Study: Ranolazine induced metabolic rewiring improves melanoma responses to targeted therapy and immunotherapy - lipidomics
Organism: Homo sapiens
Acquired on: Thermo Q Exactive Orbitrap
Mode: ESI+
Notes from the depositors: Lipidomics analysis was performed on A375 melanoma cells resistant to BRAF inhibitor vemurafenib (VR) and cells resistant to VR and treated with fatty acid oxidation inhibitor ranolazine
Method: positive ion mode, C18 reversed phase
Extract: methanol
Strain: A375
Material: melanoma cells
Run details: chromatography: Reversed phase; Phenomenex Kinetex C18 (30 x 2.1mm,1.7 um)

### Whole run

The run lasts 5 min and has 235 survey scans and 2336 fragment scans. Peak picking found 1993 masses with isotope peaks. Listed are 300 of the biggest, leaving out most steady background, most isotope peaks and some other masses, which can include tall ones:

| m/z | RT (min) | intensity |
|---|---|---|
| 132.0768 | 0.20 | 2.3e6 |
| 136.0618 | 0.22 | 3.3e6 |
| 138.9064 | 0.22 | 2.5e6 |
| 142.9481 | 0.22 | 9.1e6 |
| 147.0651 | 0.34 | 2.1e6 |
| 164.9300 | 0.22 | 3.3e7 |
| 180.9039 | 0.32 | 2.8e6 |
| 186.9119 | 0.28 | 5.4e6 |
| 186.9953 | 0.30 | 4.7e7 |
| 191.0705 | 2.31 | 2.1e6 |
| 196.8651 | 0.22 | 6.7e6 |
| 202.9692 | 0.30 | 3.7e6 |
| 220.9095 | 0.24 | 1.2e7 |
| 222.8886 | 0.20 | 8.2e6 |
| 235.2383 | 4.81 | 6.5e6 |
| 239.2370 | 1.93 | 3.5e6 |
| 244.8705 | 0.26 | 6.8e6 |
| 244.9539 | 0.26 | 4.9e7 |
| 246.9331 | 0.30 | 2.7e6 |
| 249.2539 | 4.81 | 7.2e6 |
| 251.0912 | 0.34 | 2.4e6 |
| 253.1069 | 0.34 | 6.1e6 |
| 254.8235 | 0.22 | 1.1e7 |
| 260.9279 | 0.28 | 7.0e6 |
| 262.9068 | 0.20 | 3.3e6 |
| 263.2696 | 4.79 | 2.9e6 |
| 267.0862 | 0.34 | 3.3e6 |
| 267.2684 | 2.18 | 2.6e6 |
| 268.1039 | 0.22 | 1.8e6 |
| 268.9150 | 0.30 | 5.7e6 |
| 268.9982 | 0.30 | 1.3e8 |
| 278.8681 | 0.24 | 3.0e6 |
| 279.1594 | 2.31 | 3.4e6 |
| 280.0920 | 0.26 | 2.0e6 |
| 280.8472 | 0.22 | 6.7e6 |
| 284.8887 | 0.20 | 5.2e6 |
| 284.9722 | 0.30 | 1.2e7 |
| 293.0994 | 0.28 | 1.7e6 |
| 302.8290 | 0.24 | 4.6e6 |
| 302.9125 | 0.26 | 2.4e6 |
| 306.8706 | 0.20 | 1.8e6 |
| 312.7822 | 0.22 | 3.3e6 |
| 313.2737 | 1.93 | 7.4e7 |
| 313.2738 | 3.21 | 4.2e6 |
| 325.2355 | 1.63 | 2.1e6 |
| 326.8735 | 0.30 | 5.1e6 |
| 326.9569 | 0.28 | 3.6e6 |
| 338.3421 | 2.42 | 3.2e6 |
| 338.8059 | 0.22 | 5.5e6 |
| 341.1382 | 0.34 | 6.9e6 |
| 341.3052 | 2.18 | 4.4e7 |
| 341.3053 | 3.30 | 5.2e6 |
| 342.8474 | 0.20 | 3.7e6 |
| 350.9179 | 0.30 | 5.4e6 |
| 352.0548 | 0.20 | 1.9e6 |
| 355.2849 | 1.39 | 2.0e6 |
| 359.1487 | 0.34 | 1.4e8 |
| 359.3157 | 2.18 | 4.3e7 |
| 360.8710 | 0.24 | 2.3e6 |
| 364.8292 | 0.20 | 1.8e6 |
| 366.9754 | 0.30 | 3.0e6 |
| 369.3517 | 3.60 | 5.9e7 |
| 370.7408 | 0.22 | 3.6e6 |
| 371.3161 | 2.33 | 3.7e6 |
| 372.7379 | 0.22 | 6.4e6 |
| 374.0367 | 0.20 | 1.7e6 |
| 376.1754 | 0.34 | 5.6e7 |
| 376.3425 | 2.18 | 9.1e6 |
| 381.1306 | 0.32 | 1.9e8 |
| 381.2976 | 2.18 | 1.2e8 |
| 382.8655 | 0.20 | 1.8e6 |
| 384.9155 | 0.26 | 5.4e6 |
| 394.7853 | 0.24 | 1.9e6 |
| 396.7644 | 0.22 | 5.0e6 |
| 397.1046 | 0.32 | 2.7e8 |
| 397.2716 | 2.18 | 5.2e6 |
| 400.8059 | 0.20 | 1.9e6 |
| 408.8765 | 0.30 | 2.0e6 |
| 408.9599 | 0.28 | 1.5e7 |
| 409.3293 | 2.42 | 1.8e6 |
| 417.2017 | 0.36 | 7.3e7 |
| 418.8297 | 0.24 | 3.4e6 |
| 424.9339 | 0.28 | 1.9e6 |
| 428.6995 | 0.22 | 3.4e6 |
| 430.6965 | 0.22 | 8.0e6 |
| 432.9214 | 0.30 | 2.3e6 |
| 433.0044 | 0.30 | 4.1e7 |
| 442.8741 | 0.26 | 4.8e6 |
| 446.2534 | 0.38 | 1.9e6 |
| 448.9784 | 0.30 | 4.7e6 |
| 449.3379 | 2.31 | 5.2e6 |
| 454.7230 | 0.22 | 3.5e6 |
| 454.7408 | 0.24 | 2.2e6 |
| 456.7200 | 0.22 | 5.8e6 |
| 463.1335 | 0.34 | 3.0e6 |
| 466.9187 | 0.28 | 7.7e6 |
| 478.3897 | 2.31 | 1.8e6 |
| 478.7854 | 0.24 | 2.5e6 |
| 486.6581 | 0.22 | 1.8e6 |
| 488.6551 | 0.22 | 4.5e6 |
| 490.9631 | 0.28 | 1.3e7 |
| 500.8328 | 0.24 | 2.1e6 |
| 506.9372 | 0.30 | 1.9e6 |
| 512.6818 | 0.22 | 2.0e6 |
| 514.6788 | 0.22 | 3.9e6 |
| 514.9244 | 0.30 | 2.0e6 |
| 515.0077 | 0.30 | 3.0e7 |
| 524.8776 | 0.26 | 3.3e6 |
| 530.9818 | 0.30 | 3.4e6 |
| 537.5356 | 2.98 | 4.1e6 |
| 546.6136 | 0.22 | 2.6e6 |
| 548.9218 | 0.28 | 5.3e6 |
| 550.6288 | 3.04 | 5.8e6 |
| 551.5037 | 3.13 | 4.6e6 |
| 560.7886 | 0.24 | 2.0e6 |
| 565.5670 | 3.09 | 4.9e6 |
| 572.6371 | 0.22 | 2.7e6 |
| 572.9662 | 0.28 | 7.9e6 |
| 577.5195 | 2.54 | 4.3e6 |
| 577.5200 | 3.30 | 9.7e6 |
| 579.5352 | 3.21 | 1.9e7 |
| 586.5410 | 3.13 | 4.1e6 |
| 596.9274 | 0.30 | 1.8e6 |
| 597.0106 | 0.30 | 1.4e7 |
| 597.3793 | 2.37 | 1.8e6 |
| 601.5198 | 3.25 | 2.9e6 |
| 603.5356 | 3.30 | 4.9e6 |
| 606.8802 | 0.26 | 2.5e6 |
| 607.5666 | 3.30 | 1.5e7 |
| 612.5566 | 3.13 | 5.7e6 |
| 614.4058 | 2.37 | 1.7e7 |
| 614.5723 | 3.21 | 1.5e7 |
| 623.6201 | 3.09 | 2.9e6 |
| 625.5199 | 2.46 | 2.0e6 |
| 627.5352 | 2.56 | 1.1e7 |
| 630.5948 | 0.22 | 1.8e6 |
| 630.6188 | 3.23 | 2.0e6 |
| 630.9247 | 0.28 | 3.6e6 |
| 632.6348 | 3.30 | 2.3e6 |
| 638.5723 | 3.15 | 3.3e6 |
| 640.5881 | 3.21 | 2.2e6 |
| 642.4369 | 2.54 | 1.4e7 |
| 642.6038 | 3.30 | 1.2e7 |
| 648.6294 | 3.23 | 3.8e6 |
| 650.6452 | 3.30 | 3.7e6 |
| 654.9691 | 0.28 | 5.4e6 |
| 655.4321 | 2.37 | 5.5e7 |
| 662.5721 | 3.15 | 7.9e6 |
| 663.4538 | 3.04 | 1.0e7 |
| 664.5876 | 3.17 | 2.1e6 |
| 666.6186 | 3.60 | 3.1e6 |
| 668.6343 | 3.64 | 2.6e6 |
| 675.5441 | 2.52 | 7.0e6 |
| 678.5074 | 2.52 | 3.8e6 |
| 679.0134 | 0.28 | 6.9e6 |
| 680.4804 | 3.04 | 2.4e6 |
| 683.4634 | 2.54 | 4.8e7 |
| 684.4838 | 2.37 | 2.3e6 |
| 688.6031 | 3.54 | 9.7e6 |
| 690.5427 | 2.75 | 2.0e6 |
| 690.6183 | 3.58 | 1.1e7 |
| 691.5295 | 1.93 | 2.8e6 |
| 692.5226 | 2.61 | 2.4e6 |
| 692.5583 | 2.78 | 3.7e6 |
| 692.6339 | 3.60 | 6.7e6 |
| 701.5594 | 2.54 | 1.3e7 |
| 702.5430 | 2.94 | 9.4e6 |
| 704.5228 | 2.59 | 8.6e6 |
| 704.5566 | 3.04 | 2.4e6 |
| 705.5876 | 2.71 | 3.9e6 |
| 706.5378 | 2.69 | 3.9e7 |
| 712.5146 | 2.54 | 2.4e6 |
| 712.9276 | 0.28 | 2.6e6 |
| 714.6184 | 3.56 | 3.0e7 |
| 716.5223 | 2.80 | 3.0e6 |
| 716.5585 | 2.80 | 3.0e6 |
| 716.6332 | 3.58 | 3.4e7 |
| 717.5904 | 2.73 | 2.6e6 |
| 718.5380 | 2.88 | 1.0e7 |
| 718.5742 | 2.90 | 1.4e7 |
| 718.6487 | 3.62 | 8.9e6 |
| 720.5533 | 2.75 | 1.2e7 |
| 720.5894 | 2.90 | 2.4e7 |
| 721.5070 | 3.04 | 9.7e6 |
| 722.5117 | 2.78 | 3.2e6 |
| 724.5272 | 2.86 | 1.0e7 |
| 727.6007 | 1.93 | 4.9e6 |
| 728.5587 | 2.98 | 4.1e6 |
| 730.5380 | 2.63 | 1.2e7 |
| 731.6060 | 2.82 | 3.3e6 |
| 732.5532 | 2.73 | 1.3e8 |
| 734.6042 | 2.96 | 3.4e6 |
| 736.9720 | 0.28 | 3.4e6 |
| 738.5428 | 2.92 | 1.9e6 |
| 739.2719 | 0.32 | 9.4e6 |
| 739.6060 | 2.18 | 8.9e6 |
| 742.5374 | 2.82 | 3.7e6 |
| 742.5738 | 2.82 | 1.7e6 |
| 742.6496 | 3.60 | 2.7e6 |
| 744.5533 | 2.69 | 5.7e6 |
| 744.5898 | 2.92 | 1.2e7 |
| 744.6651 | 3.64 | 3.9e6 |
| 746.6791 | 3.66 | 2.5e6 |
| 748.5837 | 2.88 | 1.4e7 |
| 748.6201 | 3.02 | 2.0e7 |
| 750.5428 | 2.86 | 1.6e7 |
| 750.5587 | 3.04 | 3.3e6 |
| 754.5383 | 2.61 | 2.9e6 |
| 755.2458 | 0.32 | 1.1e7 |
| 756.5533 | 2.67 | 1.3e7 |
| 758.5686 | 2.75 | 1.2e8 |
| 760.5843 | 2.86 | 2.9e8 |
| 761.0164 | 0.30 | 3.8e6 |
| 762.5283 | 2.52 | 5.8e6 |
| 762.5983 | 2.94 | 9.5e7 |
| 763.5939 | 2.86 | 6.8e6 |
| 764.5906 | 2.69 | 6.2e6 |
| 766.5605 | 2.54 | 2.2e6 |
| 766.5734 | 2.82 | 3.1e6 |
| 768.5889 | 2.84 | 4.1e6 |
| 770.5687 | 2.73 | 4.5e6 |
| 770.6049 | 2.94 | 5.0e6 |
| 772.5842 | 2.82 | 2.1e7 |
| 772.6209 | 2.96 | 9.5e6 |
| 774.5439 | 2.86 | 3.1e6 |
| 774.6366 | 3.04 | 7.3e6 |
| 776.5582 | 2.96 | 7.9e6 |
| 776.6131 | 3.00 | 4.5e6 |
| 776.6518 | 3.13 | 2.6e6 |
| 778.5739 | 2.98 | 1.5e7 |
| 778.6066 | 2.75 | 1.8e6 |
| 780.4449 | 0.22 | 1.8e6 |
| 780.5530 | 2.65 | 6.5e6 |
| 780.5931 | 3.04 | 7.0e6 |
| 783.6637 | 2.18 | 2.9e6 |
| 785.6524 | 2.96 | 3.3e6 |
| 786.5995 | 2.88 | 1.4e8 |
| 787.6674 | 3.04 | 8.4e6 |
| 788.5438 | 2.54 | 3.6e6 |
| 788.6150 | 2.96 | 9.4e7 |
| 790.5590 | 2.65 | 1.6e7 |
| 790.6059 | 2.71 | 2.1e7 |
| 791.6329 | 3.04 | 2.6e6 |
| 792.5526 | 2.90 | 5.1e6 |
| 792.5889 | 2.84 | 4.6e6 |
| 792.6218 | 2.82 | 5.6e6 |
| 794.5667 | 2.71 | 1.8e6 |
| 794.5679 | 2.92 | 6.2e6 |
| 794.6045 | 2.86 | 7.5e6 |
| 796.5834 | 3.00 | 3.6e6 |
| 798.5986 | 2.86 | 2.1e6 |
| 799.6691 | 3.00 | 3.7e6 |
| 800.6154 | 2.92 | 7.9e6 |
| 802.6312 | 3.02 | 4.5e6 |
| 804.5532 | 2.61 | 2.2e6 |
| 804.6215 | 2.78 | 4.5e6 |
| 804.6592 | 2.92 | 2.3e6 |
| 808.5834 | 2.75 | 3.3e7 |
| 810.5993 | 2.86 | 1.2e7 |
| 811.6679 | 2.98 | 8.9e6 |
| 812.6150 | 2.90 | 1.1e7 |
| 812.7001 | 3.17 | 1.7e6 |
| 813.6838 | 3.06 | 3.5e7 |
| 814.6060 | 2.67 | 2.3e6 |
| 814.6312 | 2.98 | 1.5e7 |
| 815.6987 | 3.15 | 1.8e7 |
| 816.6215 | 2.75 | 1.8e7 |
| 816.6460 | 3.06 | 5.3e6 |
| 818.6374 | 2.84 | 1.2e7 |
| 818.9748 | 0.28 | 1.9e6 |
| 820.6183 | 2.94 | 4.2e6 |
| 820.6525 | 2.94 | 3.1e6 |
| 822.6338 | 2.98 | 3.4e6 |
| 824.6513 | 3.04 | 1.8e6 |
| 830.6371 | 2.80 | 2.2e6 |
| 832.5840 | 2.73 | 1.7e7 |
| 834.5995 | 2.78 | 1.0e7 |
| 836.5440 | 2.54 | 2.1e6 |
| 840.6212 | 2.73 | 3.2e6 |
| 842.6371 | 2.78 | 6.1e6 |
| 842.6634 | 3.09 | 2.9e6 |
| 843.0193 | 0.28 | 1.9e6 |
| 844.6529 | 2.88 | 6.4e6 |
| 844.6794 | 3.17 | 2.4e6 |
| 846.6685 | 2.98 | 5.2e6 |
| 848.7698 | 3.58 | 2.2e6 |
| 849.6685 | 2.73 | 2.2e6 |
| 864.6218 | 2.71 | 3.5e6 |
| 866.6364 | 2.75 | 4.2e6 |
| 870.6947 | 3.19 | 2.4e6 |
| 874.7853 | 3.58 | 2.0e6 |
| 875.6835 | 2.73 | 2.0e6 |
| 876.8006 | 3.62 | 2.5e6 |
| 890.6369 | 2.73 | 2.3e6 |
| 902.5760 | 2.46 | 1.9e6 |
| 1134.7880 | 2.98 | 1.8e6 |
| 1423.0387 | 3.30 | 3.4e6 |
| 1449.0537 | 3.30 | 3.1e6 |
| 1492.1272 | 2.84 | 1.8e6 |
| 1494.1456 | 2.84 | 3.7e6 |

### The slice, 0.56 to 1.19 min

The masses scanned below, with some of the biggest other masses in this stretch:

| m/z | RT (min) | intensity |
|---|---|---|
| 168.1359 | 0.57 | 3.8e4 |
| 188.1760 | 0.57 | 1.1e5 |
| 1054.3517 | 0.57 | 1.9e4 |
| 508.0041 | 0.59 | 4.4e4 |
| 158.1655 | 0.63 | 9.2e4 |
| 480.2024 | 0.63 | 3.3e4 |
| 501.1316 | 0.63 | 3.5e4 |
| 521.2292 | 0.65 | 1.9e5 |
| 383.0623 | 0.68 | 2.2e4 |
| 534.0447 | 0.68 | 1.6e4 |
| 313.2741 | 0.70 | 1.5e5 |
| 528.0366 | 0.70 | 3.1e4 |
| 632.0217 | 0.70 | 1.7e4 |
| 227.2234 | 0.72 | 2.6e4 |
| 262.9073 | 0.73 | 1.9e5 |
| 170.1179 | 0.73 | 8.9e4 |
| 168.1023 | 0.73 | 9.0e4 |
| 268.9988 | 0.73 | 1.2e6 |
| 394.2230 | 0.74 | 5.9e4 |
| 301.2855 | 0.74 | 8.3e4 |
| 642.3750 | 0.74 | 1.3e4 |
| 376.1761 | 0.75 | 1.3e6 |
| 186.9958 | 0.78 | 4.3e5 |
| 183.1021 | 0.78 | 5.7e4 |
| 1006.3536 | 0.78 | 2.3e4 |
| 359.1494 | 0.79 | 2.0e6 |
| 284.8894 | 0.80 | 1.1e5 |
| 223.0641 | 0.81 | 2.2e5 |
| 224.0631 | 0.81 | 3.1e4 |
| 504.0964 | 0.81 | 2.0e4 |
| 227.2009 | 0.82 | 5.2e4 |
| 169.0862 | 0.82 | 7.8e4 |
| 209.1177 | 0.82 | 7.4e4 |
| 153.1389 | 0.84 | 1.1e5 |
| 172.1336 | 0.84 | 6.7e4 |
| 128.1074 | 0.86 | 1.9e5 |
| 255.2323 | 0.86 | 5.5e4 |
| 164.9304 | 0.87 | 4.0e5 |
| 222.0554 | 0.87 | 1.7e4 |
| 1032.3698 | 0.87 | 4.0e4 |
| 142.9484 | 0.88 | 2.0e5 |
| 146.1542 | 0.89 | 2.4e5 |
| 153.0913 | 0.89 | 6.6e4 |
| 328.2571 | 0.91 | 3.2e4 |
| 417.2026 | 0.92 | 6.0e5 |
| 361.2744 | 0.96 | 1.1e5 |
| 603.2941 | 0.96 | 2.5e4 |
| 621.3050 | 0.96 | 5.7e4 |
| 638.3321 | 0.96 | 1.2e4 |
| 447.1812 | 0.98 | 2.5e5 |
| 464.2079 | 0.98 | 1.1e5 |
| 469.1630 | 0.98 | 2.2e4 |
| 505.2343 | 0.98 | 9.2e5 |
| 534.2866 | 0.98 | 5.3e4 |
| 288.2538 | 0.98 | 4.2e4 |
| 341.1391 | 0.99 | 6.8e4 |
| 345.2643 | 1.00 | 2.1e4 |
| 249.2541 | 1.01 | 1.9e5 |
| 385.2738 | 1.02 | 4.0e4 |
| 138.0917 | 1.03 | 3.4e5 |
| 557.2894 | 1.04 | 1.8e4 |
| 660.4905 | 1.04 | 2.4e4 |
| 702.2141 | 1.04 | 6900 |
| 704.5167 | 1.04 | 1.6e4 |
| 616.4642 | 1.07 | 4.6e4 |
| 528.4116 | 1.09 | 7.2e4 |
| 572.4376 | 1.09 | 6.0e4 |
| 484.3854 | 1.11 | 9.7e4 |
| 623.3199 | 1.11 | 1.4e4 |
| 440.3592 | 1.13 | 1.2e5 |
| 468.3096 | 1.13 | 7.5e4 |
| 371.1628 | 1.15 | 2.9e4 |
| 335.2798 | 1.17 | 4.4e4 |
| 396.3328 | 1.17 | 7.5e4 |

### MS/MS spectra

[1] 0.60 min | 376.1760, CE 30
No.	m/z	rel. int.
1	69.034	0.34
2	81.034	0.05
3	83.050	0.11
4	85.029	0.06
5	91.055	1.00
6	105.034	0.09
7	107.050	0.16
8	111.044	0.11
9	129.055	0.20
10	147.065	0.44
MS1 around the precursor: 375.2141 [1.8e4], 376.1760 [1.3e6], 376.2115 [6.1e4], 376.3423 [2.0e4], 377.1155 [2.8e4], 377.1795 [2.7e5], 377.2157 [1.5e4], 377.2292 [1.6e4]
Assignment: Ion C20H26NO6+, likely [M+NH4]+ of C20H22O6; structure open.
Ranked candidates for C20H22O6 [M+NH4]+:
  OCC(O)C1OC(c2ccccc2)OC2COC(c3ccccc3)OC21 (15%)
  OCC1OC(c2ccccc2)OC2C(CO)OC(c3ccccc3)OC12 (9%)
  OCC1OC(c2ccccc2)OCC(O)C2OC(c3ccccc3)OC12 (6%)
  OC1COC(c2ccccc2)OCC2OC(c3ccccc3)OC2C1O (5%)
  OC1COC(c2ccccc2)OC(C2COC(c3ccccc3)O2)C1O (5%)
  none of these (60%)
Peak assignments:
  69.034 C4H5O+
  81.034 C5H5O+
  83.050 C5H7O+
  85.029 C4H5O2+
  91.055 C7H7+
  105.034 C7H5O+
  107.050 C7H7O+
  111.044 C6H7O2+
  129.055 C6H9O3+
  147.065 C6H11O4+

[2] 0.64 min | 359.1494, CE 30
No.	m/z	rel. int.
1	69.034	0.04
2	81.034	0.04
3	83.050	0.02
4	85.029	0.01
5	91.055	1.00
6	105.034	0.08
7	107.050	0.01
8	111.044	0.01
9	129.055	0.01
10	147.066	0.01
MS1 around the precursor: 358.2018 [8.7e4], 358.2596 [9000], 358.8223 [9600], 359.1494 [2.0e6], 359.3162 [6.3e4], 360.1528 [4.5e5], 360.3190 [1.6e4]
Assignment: Ion C20H23O6+, likely [M+H]+ of C20H22O6; structure open.
Peak assignments:
  69.034 C4H5O+
  81.034 C5H5O+
  91.055 C7H7+
  105.034 C7H5O+

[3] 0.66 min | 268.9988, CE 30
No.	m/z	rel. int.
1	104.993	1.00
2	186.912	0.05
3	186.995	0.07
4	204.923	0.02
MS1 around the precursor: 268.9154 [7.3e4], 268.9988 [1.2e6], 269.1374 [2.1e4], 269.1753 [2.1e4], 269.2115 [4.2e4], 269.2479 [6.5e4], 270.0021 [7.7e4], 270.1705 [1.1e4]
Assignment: Reads as salt cluster ion (C6H9O6Na4+). A better scan would help confirm this.

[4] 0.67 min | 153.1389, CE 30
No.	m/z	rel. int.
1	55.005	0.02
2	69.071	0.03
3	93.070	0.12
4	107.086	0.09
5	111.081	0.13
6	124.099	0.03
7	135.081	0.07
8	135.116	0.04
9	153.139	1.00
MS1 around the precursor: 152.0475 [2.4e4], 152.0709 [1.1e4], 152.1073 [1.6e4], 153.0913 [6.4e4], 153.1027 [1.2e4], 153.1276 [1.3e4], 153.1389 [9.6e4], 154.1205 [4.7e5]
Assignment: Tentative composition C9H17N2+. The spectrum may be mixed.

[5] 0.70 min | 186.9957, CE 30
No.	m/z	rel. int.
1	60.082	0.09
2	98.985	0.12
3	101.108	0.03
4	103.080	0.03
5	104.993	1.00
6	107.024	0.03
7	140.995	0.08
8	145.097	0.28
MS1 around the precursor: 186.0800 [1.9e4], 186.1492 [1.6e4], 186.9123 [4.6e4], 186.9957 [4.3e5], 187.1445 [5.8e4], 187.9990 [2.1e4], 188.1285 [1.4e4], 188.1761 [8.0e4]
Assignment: Unassigned.

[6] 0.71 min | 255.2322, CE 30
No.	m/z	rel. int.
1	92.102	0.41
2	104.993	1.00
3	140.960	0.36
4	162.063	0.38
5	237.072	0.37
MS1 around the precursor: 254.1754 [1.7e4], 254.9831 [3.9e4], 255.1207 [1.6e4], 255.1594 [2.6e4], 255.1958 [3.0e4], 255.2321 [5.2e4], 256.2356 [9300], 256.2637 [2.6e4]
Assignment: Tentative composition C16H31O2+. Much of the strong signal is not assigned to this ion. The spectrum may be mixed.

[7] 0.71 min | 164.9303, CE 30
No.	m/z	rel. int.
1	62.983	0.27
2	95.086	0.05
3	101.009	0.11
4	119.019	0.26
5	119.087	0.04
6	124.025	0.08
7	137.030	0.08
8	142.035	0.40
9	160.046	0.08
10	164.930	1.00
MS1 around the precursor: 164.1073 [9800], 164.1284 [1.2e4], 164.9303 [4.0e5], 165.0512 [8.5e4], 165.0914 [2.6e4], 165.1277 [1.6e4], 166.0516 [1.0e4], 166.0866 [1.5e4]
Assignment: Not annotated.

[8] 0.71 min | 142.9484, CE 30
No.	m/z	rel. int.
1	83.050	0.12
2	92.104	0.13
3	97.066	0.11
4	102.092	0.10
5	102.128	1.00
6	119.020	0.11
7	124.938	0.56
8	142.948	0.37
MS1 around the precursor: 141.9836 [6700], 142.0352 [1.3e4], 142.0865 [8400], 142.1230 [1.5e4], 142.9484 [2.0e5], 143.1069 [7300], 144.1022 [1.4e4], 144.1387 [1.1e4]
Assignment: Precursor loses H2O to 124.938.

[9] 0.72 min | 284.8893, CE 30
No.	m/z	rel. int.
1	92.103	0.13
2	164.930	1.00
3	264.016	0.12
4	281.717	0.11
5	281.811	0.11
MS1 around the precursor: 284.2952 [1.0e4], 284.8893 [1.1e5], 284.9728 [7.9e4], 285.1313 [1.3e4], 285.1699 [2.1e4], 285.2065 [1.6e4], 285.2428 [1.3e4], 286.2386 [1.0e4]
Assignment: Likely inorganic or metal-containing ion. The spectrum may be mixed.

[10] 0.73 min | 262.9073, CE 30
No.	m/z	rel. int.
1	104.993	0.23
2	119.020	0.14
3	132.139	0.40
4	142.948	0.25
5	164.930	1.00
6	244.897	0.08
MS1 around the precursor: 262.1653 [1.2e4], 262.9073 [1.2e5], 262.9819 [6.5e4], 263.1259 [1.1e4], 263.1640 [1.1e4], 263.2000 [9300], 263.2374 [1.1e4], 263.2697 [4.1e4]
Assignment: Likely inorganic or metal-containing ion. The spectrum may be mixed.

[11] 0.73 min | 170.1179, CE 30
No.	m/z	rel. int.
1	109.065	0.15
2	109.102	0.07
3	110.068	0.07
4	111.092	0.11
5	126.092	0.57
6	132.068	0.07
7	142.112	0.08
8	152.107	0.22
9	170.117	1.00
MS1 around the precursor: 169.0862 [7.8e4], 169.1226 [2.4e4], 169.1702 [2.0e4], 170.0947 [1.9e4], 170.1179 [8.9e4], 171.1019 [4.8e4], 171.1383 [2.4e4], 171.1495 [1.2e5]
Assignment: Composition C9H16NO2+; not identified further.
Peak assignments:
  109.065 C7H9O+ loss of C2H7NO
  109.102 C8H13+ loss of CH3NO2
  126.092 C7H12NO+ loss of C2H4O
  152.107 C9H14NO+ loss of H2O
  170.117 C9H16NO2+ precursor

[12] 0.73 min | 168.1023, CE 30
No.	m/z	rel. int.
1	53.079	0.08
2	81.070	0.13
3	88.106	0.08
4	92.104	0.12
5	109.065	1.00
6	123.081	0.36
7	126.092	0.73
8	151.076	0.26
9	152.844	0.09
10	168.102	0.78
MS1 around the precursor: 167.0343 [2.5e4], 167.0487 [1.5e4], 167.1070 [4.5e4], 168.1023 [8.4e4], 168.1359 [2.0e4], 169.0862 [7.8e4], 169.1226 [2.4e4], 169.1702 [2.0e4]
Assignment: Ion C9H14NO2+, likely [M+H]+ of C9H13NO2; structure open.
Ranked candidates:
  Azaspirodecanedione, O=C1CC2(CCCC2)CC(=O)N1 as [M+H]+ (48%)
  p-Tolyl acetate, CC(=O)Oc1ccc(C)cc1 as [M+NH4]+ (12%)
  o-Tolyl acetate, CC(=O)Oc1ccccc1C as [M+NH4]+ (4%)
  none of these (36%)
Peak assignments:
  81.070 C6H9+ loss of C3H5NO2
  109.065 C7H9O+ loss of C2H5NO
  123.081 C8H11O+ loss of CH3NO
  126.092 C7H12NO+ loss of C2H2O
  151.076 C9H11O2+ loss of NH3
  168.102 C9H14NO2+ precursor

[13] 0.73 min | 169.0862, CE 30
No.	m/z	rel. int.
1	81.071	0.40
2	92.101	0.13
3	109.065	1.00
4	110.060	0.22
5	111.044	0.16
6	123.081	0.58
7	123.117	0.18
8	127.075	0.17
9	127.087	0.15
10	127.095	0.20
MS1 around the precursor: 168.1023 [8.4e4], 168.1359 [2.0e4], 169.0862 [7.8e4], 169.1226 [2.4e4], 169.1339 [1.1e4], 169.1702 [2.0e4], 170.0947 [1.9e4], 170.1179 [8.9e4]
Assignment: Ion C9H13O3+, likely [M+H]+ of C9H12O3; structure open.
Ranked candidates for C9H12O3 [M+H]+:
  3-methyl-2-(3-oxobutyl)-2H-furan-5-one, CC(=O)CCC1OC(=O)C=C1C (40%)
  3,5-dimethyl-5-(2-oxopropyl)furan-2-one, CC(=O)CC1(C)C=C(C)C(=O)O1 (10%)
  CC(=O)CCC1=C(C)COC1=O (in silico) (5%)
  none of these (45%)
Peak assignments:
  81.071 C6H9+ loss of C3H4O3
  109.065 C7H9O+ loss of C2H4O2
  111.044 C6H7O2+ loss of C3H6O
  123.081 C8H11O+ loss of CH2O2
  127.075 C7H11O2+ loss of C2H2O

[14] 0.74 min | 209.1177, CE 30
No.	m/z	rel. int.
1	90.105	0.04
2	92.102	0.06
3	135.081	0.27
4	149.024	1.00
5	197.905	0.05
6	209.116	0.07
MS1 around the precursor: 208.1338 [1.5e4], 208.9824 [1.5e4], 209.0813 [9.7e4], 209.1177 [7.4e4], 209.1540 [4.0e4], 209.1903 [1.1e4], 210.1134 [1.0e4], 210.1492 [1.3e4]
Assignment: Tentative composition C12H17O3+. Possibly formed in the source. Much of the strong signal is not assigned to this ion. The spectrum may be mixed.

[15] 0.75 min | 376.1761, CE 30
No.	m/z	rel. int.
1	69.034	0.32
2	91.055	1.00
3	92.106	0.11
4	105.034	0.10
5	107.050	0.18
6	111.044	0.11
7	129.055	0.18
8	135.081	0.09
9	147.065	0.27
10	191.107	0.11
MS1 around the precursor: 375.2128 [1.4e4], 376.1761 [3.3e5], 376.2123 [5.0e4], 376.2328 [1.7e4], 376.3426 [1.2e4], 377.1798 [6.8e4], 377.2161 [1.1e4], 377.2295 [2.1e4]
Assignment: Ion C20H26NO6+, likely [M+NH4]+ of C20H22O6; structure open.
Ranked candidates for C20H22O6 [M+NH4]+:
  OCC(O)C1OC(c2ccccc2)OC2COC(c3ccccc3)OC21 (15%)
  OCC1OC(c2ccccc2)OC2C(CO)OC(c3ccccc3)OC12 (9%)
  OCC1OC(c2ccccc2)OCC(O)C2OC(c3ccccc3)OC12 (6%)
  OC1COC(c2ccccc2)OCC2OC(c3ccccc3)OC2C1O (5%)
  OC1COC(c2ccccc2)OC(C2COC(c3ccccc3)O2)C1O (5%)
  none of these (60%)
Peak assignments:
  69.034 C4H5O+
  91.055 C7H7+
  105.034 C7H5O+
  107.050 C7H7O+
  111.044 C6H7O2+
  129.055 C6H9O3+
  135.081 C9H11O+
  147.065 C6H11O4+
  191.107 C12H15O2+ loss of C8H11NO4

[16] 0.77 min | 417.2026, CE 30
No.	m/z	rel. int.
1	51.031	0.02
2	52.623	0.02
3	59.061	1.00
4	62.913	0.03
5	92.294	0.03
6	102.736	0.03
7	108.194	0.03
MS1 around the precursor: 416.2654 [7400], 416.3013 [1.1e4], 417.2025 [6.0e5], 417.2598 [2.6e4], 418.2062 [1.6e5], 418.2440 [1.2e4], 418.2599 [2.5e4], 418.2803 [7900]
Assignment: Tentative composition C22H29N2O6+. Another ion of the same compound would help confirm this.
Peak assignments:
  59.061 C2H7N2+

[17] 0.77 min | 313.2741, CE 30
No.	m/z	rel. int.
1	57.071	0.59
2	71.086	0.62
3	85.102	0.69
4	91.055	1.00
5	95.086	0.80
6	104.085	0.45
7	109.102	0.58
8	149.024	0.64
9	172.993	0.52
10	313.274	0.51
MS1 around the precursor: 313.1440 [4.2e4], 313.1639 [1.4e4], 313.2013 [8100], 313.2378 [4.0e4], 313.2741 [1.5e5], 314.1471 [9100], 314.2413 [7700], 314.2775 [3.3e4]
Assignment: Tentative composition C19H37O3+.
Peak assignments:
  57.071 C4H9+
  71.086 C5H11+
  85.102 C6H13+
  91.055 C7H7+
  95.086 C7H11+
  109.102 C8H13+
  313.274 C19H37O3+ precursor

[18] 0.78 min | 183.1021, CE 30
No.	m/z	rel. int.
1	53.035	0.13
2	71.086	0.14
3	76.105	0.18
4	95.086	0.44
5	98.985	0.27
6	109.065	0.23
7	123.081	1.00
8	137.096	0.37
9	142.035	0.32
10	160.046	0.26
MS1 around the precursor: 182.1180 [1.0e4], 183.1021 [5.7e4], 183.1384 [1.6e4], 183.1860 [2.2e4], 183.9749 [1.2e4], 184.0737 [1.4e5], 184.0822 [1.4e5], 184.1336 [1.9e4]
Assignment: Composition C10H15O3+; not identified further.
Peak assignments:
  71.086 C5H11+ loss of C5H4O3
  95.086 C7H11+ loss of C3H4O3
  109.065 C7H9O+ loss of C3H6O2
  123.081 C8H11O+ loss of C2H4O2
  137.096 C9H13O+ loss of CH2O2

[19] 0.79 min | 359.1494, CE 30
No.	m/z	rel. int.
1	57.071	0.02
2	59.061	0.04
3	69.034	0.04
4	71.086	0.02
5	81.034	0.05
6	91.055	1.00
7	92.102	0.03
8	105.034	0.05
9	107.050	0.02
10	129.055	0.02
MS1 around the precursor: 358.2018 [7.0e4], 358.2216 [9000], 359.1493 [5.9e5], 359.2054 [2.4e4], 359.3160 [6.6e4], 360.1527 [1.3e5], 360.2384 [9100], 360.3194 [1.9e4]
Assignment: Ion C20H23O6+, likely [M+H]+ of C20H22O6; structure open.
Peak assignments:
  69.034 C4H5O+
  81.034 C5H5O+
  91.055 C7H7+
  105.034 C7H5O+

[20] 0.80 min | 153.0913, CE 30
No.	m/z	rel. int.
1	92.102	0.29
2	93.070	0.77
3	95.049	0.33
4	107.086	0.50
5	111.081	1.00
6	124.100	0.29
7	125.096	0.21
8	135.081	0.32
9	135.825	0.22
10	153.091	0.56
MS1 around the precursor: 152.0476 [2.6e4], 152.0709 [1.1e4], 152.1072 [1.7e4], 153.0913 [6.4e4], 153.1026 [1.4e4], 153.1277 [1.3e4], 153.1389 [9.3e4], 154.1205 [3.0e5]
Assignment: Composition C9H13O2+; not identified further.
Peak assignments:
  93.070 C7H9+ loss of C2H4O2
  95.049 C6H7O+ loss of C3H6O
  107.086 C8H11+ loss of CH2O2
  111.081 C7H11O+ loss of C2H2O
  125.096 C8H13O+ loss of CO
  135.081 C9H11O+ loss of H2O
  153.091 C9H13O2+ precursor

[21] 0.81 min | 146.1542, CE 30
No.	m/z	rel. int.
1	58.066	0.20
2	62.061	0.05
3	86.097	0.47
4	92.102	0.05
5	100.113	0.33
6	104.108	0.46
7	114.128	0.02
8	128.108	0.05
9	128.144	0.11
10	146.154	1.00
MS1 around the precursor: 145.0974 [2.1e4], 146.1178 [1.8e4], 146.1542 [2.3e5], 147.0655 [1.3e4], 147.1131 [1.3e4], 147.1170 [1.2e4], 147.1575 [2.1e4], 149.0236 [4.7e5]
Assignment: Ion C8H20NO+, likely [M+H]+ of C8H19NO; structure open. Likely class: Organonitrogen compounds.
Ranked candidates for C8H19NO [M+H]+:
  N-ethyl-N-propylpropan-1-amine oxide, CCC[N+]([O-])(CC)CCC (31%)
  CCCC[N+](C)([O-])CCC (in silico) (6%)
  none of these (63%)
Peak assignments:
  58.066 C3H8N+ loss of C5H12O
  62.061 C2H8NO+ loss of C6H12
  86.097 C5H12N+ loss of C3H8O
  100.113 C6H14N+ loss of C2H6O
  104.108 C5H14NO+ loss of C3H6
  114.128 C7H16N+ loss of CH4O
  128.144 C8H18N+ loss of H2O
  146.154 C8H20NO+ precursor

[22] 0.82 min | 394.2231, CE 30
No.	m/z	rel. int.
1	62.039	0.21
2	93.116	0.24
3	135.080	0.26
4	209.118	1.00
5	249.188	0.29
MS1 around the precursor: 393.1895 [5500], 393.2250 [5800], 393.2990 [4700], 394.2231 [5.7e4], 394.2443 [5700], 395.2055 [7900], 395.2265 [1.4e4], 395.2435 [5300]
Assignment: C21H28O6, seen as [M+NH4]+; assigned to Bisphenol A bis(2,3-dihydroxypropyl) ether, CC(C)(c1ccc(OCC(O)CO)cc1)c1ccc(OCC(O)CO)cc1. Likely class: Benzene and substituted derivatives.
Ranked candidates for C21H28O6 [M+NH4]+:
  Bisphenol A bis(2,3-dihydroxypropyl) ether, CC(C)(c1ccc(OCC(O)CO)cc1)c1ccc(OCC(O)CO)cc1 (90%)
  none of these (10%)
Peak assignments:
  135.080 C9H11O+
  209.118 C12H17O3+ from *C(C)(C)c1ccc(OCC(O)CO)cc1

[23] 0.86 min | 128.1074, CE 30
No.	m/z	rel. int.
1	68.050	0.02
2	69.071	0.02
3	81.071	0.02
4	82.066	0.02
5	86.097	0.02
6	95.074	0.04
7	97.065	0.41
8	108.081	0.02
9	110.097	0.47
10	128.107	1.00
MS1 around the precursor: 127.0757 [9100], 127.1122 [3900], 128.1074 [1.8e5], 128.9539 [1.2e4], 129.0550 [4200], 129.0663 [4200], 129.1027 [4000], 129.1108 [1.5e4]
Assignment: Composition C7H14NO+; not identified further.
Peak assignments:
  68.050 C4H6N+ loss of C3H8O
  69.071 C5H9+ loss of C2H5NO
  97.065 C6H9O+ loss of CH5N
  110.097 C7H12N+ loss of H2O
  128.107 C7H14NO+ precursor

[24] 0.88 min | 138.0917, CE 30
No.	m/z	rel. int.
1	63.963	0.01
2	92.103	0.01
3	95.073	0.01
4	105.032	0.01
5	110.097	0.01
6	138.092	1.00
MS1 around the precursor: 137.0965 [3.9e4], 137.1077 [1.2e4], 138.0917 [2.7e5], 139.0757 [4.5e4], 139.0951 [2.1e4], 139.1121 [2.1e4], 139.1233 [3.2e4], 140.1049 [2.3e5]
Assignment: Composition C8H12NO+; not identified further.
Ranked candidates for C8H11NO [M+H]+:
  5-ethenyl-3,3-dimethyl-1H-pyrrol-2-one, C=CC1=CC(C)(C)C(=O)N1 (26%)
  1-methyl-6-methylidene-3-azabicyclo[3.2.0]heptan-2-one, C=C1CC2(C)C(=O)NCC12 (3%)
  4-ethenyl-5-[(Z)-prop-1-enyl]-4,5-dihydro-1,3-oxazole, C=CC1N=COC1C=CC (3%)
  1,2,5-trimethylpyrrole-3-carbaldehyde, Cc1cc(C=O)c(C)n1C (3%)
  none of these (65%)
Peak assignments:
  110.097 C7H12N+ loss of CO
  138.092 C8H12NO+ precursor

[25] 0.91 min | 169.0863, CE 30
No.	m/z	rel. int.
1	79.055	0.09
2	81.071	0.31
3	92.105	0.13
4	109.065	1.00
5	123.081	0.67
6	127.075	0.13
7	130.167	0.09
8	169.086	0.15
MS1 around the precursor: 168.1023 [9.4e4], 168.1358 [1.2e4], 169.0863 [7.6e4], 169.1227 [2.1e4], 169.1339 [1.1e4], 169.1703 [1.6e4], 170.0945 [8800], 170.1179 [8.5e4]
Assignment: Ion C9H13O3+, likely [M+H]+ of C9H12O3; structure open.
Ranked candidates for C9H12O3 [M+H]+:
  3-methyl-2-(3-oxobutyl)-2H-furan-5-one, CC(=O)CCC1OC(=O)C=C1C (40%)
  3,5-dimethyl-5-(2-oxopropyl)furan-2-one, CC(=O)CC1(C)C=C(C)C(=O)O1 (10%)
  CC(=O)CCC1=C(C)COC1=O (in silico) (5%)
  none of these (45%)
Peak assignments:
  79.055 C6H7+ loss of C3H6O3
  81.071 C6H9+ loss of C3H4O3
  109.065 C7H9O+ loss of C2H4O2
  123.081 C8H11O+ loss of CH2O2
  127.075 C7H11O2+ loss of C2H2O
  169.086 C9H13O3+ precursor

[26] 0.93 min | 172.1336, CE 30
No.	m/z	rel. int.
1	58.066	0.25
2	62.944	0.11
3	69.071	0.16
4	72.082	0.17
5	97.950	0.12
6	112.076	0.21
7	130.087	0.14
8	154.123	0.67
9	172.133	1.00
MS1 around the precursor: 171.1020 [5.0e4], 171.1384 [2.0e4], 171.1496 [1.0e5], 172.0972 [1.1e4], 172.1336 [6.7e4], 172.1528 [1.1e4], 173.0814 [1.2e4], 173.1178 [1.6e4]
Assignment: Ion C9H18NO2+, likely [M+H]+ of C9H17NO2; structure open.
Peak assignments:
  58.066 C3H8N+ loss of C6H10O2
  69.071 C5H9+ loss of C4H9NO2
  72.082 C4H10N+ loss of C5H8O2
  112.076 C6H10NO+ loss of C3H8O
  130.087 C6H12NO2+ loss of C3H6
  154.123 C9H16NO+ loss of H2O
  172.133 C9H18NO2+ precursor

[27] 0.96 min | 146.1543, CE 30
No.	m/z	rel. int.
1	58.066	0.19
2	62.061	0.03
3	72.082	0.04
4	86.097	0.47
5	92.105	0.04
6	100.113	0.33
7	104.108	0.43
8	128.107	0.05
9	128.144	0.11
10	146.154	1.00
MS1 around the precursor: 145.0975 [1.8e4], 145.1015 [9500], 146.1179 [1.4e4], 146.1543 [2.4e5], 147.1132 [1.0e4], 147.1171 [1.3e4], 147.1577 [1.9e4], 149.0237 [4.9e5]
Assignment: Ion C8H20NO+, likely [M+H]+ of C8H19NO; structure open. Likely class: Organonitrogen compounds.
Ranked candidates for C8H19NO [M+H]+:
  N-ethyl-N-propylpropan-1-amine oxide, CCC[N+]([O-])(CC)CCC (31%)
  CCCC[N+](C)([O-])CCC (in silico) (6%)
  none of these (63%)
Peak assignments:
  58.066 C3H8N+ loss of C5H12O
  62.061 C2H8NO+ loss of C6H12
  72.082 C4H10N+ loss of C4H10O
  86.097 C5H12N+ loss of C3H8O
  100.113 C6H14N+ loss of C2H6O
  104.108 C5H14NO+ loss of C3H6
  128.144 C8H18N+ loss of H2O
  146.154 C8H20NO+ precursor

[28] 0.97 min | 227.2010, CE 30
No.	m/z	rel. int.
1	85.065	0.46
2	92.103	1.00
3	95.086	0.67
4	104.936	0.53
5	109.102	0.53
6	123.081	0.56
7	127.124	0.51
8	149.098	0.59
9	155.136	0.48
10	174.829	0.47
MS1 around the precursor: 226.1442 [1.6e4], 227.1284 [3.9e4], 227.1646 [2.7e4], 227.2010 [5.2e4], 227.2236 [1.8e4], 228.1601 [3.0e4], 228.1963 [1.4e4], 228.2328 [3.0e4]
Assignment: Tentative composition C14H27O2+. A better scan would help confirm this. Much of the strong signal is not assigned to this ion. The spectrum may be mixed.

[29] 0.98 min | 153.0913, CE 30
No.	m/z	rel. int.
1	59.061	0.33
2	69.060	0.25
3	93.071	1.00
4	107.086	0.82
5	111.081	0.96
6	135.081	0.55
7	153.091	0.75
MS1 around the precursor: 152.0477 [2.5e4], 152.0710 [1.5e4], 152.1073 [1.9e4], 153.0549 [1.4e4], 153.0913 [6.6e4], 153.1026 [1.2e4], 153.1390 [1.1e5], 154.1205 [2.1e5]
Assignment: Composition C9H13O2+; not identified further.
Peak assignments:
  93.071 C7H9+ loss of C2H4O2
  107.086 C8H11+ loss of CH2O2
  111.081 C7H11O+ loss of C2H2O
  135.081 C9H11O+ loss of H2O
  153.091 C9H13O2+ precursor

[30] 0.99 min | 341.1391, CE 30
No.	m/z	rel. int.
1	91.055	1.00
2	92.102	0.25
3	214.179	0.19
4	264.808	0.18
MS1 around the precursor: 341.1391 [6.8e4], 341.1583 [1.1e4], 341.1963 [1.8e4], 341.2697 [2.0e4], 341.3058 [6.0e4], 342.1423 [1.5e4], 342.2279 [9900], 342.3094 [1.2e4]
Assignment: Tentative composition C20H21O5+. The spectrum may be mixed.
Peak assignments:
  91.055 C7H7+

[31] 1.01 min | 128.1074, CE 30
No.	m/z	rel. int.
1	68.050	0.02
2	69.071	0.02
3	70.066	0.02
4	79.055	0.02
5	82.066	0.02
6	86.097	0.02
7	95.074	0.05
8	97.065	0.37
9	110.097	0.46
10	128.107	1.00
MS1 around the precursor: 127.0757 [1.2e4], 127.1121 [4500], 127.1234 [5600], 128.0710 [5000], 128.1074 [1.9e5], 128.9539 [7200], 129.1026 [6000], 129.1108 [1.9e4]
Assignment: Composition C7H14NO+; not identified further.
Peak assignments:
  68.050 C4H6N+ loss of C3H8O
  69.071 C5H9+ loss of C2H5NO
  79.055 C6H7+
  82.066 C5H8N+ loss of C2H6O
  86.097 C5H12N+ loss of C2H2O
  97.065 C6H9O+ loss of CH5N
  110.097 C7H12N+ loss of H2O
  128.107 C7H14NO+ precursor

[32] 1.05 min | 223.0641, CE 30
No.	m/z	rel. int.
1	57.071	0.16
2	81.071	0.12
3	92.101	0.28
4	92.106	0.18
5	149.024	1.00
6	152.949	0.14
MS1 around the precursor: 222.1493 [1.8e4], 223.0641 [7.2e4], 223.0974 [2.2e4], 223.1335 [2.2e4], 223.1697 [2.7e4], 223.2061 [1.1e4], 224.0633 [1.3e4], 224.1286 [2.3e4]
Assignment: Fragments with one fitting formula: 81.071 C6H9+, 57.071 C4H9+. The spectrum may be mixed.

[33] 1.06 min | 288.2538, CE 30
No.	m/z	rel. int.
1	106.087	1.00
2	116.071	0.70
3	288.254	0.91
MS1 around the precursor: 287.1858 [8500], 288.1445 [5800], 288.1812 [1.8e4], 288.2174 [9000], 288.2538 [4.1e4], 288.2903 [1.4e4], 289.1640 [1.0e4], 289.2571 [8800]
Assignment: Tentatively Lauryl diethanolamide, CCCCCCCCCCCC(=O)N(CCO)CCO or a related isomer (C16H33NO3, [M+H]+). Likely class: Fatty Acyls. A better scan would help confirm this. The spectrum may be mixed.
Peak assignments:
  106.087 C4H12NO2+ loss of C12H22O
  116.071 C5H10NO2+ loss of C11H24O
  288.254 C16H34NO3+ precursor

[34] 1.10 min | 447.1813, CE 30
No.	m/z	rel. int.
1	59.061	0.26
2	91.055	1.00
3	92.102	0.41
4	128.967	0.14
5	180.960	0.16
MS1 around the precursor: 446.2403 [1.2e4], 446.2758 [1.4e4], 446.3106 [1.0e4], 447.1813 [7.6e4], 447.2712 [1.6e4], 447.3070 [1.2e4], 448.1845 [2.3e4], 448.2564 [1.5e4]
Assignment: Fragments with one fitting formula: 91.055 C7H7+, 59.061 C2H7N2+.

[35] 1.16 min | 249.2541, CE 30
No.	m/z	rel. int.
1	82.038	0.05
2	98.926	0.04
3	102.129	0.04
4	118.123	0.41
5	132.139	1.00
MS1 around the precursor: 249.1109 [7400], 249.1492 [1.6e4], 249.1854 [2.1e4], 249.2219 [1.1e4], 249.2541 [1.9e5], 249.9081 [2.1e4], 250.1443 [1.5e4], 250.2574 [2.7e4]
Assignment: Fragments with one fitting formula: 132.139 C7H18NO+, 118.123 C6H16NO+.

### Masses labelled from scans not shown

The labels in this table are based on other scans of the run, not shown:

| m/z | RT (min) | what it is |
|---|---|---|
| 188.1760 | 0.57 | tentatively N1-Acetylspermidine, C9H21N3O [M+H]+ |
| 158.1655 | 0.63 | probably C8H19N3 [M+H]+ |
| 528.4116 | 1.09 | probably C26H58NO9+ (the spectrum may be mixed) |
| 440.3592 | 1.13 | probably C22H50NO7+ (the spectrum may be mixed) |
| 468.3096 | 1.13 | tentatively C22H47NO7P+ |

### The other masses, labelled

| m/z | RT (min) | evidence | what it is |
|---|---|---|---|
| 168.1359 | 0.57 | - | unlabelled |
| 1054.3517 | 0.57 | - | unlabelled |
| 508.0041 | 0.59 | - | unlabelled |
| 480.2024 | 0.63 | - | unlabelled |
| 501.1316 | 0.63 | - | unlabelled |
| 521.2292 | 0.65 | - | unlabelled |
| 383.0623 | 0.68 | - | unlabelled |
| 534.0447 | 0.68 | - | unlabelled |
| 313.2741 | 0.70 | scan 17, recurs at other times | tentatively C19H37O3+ (perhaps background, or a peak's tail) |
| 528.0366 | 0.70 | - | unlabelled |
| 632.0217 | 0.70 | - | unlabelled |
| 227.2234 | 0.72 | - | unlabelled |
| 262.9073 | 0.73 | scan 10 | probably an inorganic or metal-containing ion |
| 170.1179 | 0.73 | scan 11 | C9H16NO2+ |
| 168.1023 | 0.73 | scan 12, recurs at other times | probably C9H13NO2 [M+H]+ (perhaps background, or a peak's tail) |
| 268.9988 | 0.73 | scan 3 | probably a salt cluster ion |
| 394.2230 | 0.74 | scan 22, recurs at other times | Bisphenol A bis(2,3-dihydroxypropyl) ether, C21H28O6 [M+NH4]+, usually a lab contaminant (perhaps background, or a peak's tail) |
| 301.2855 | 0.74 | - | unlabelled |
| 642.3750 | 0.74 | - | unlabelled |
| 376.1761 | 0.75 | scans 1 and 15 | probably C20H22O6 [M+NH4]+ |
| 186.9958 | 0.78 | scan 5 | unlabelled |
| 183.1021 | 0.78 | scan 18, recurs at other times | C10H15O3+ (perhaps background, or a peak's tail) |
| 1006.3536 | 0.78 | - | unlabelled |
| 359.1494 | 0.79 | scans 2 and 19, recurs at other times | probably C20H22O6 [M+H]+ (perhaps background, or a peak's tail) |
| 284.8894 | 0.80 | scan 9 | probably an inorganic or metal-containing ion |
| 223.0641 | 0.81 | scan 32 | unlabelled |
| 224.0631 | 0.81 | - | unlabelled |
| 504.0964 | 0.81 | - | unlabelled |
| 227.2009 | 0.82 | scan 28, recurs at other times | tentatively C14H27O2+ (the spectrum may be mixed) (perhaps background, or a peak's tail) |
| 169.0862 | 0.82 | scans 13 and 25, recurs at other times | probably C9H12O3 [M+H]+ (perhaps background, or a peak's tail) |
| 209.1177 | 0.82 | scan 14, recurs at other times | tentatively C12H17O3+ (the spectrum may be mixed) (perhaps background, or a peak's tail) |
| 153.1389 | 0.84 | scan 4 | tentatively C9H17N2+ (the spectrum may be mixed) |
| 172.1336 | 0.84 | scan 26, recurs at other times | probably C9H17NO2 [M+H]+ (perhaps background, or a peak's tail) |
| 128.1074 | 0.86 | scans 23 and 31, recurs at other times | C7H14NO+ (perhaps background, or a peak's tail) |
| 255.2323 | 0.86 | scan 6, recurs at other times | tentatively C16H31O2+ (the spectrum may be mixed) (perhaps background, or a peak's tail) |
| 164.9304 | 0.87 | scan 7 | unlabelled |
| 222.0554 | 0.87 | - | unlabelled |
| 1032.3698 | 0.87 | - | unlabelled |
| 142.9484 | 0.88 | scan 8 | unlabelled |
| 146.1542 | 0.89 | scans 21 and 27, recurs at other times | probably C8H19NO [M+H]+ (perhaps background, or a peak's tail) |
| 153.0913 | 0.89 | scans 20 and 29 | C9H13O2+ |
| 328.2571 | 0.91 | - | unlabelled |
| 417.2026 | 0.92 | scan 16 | tentatively C22H29N2O6+ |
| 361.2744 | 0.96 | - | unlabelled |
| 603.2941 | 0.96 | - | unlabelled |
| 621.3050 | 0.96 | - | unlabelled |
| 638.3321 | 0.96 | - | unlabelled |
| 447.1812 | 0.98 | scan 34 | unlabelled |
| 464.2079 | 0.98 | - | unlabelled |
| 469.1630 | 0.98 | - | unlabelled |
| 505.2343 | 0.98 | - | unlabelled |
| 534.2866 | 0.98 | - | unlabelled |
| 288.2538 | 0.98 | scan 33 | tentatively Lauryl diethanolamide or an isomer, C16H33NO3 [M+H]+ (the spectrum may be mixed), usually a lab contaminant |
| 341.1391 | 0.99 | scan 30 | tentatively C20H21O5+ (the spectrum may be mixed) |
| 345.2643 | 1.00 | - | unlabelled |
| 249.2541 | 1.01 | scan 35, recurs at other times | unlabelled (perhaps background, or a peak's tail) |
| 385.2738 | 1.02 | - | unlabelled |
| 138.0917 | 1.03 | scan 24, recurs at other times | C8H12NO+ (perhaps background, or a peak's tail) |
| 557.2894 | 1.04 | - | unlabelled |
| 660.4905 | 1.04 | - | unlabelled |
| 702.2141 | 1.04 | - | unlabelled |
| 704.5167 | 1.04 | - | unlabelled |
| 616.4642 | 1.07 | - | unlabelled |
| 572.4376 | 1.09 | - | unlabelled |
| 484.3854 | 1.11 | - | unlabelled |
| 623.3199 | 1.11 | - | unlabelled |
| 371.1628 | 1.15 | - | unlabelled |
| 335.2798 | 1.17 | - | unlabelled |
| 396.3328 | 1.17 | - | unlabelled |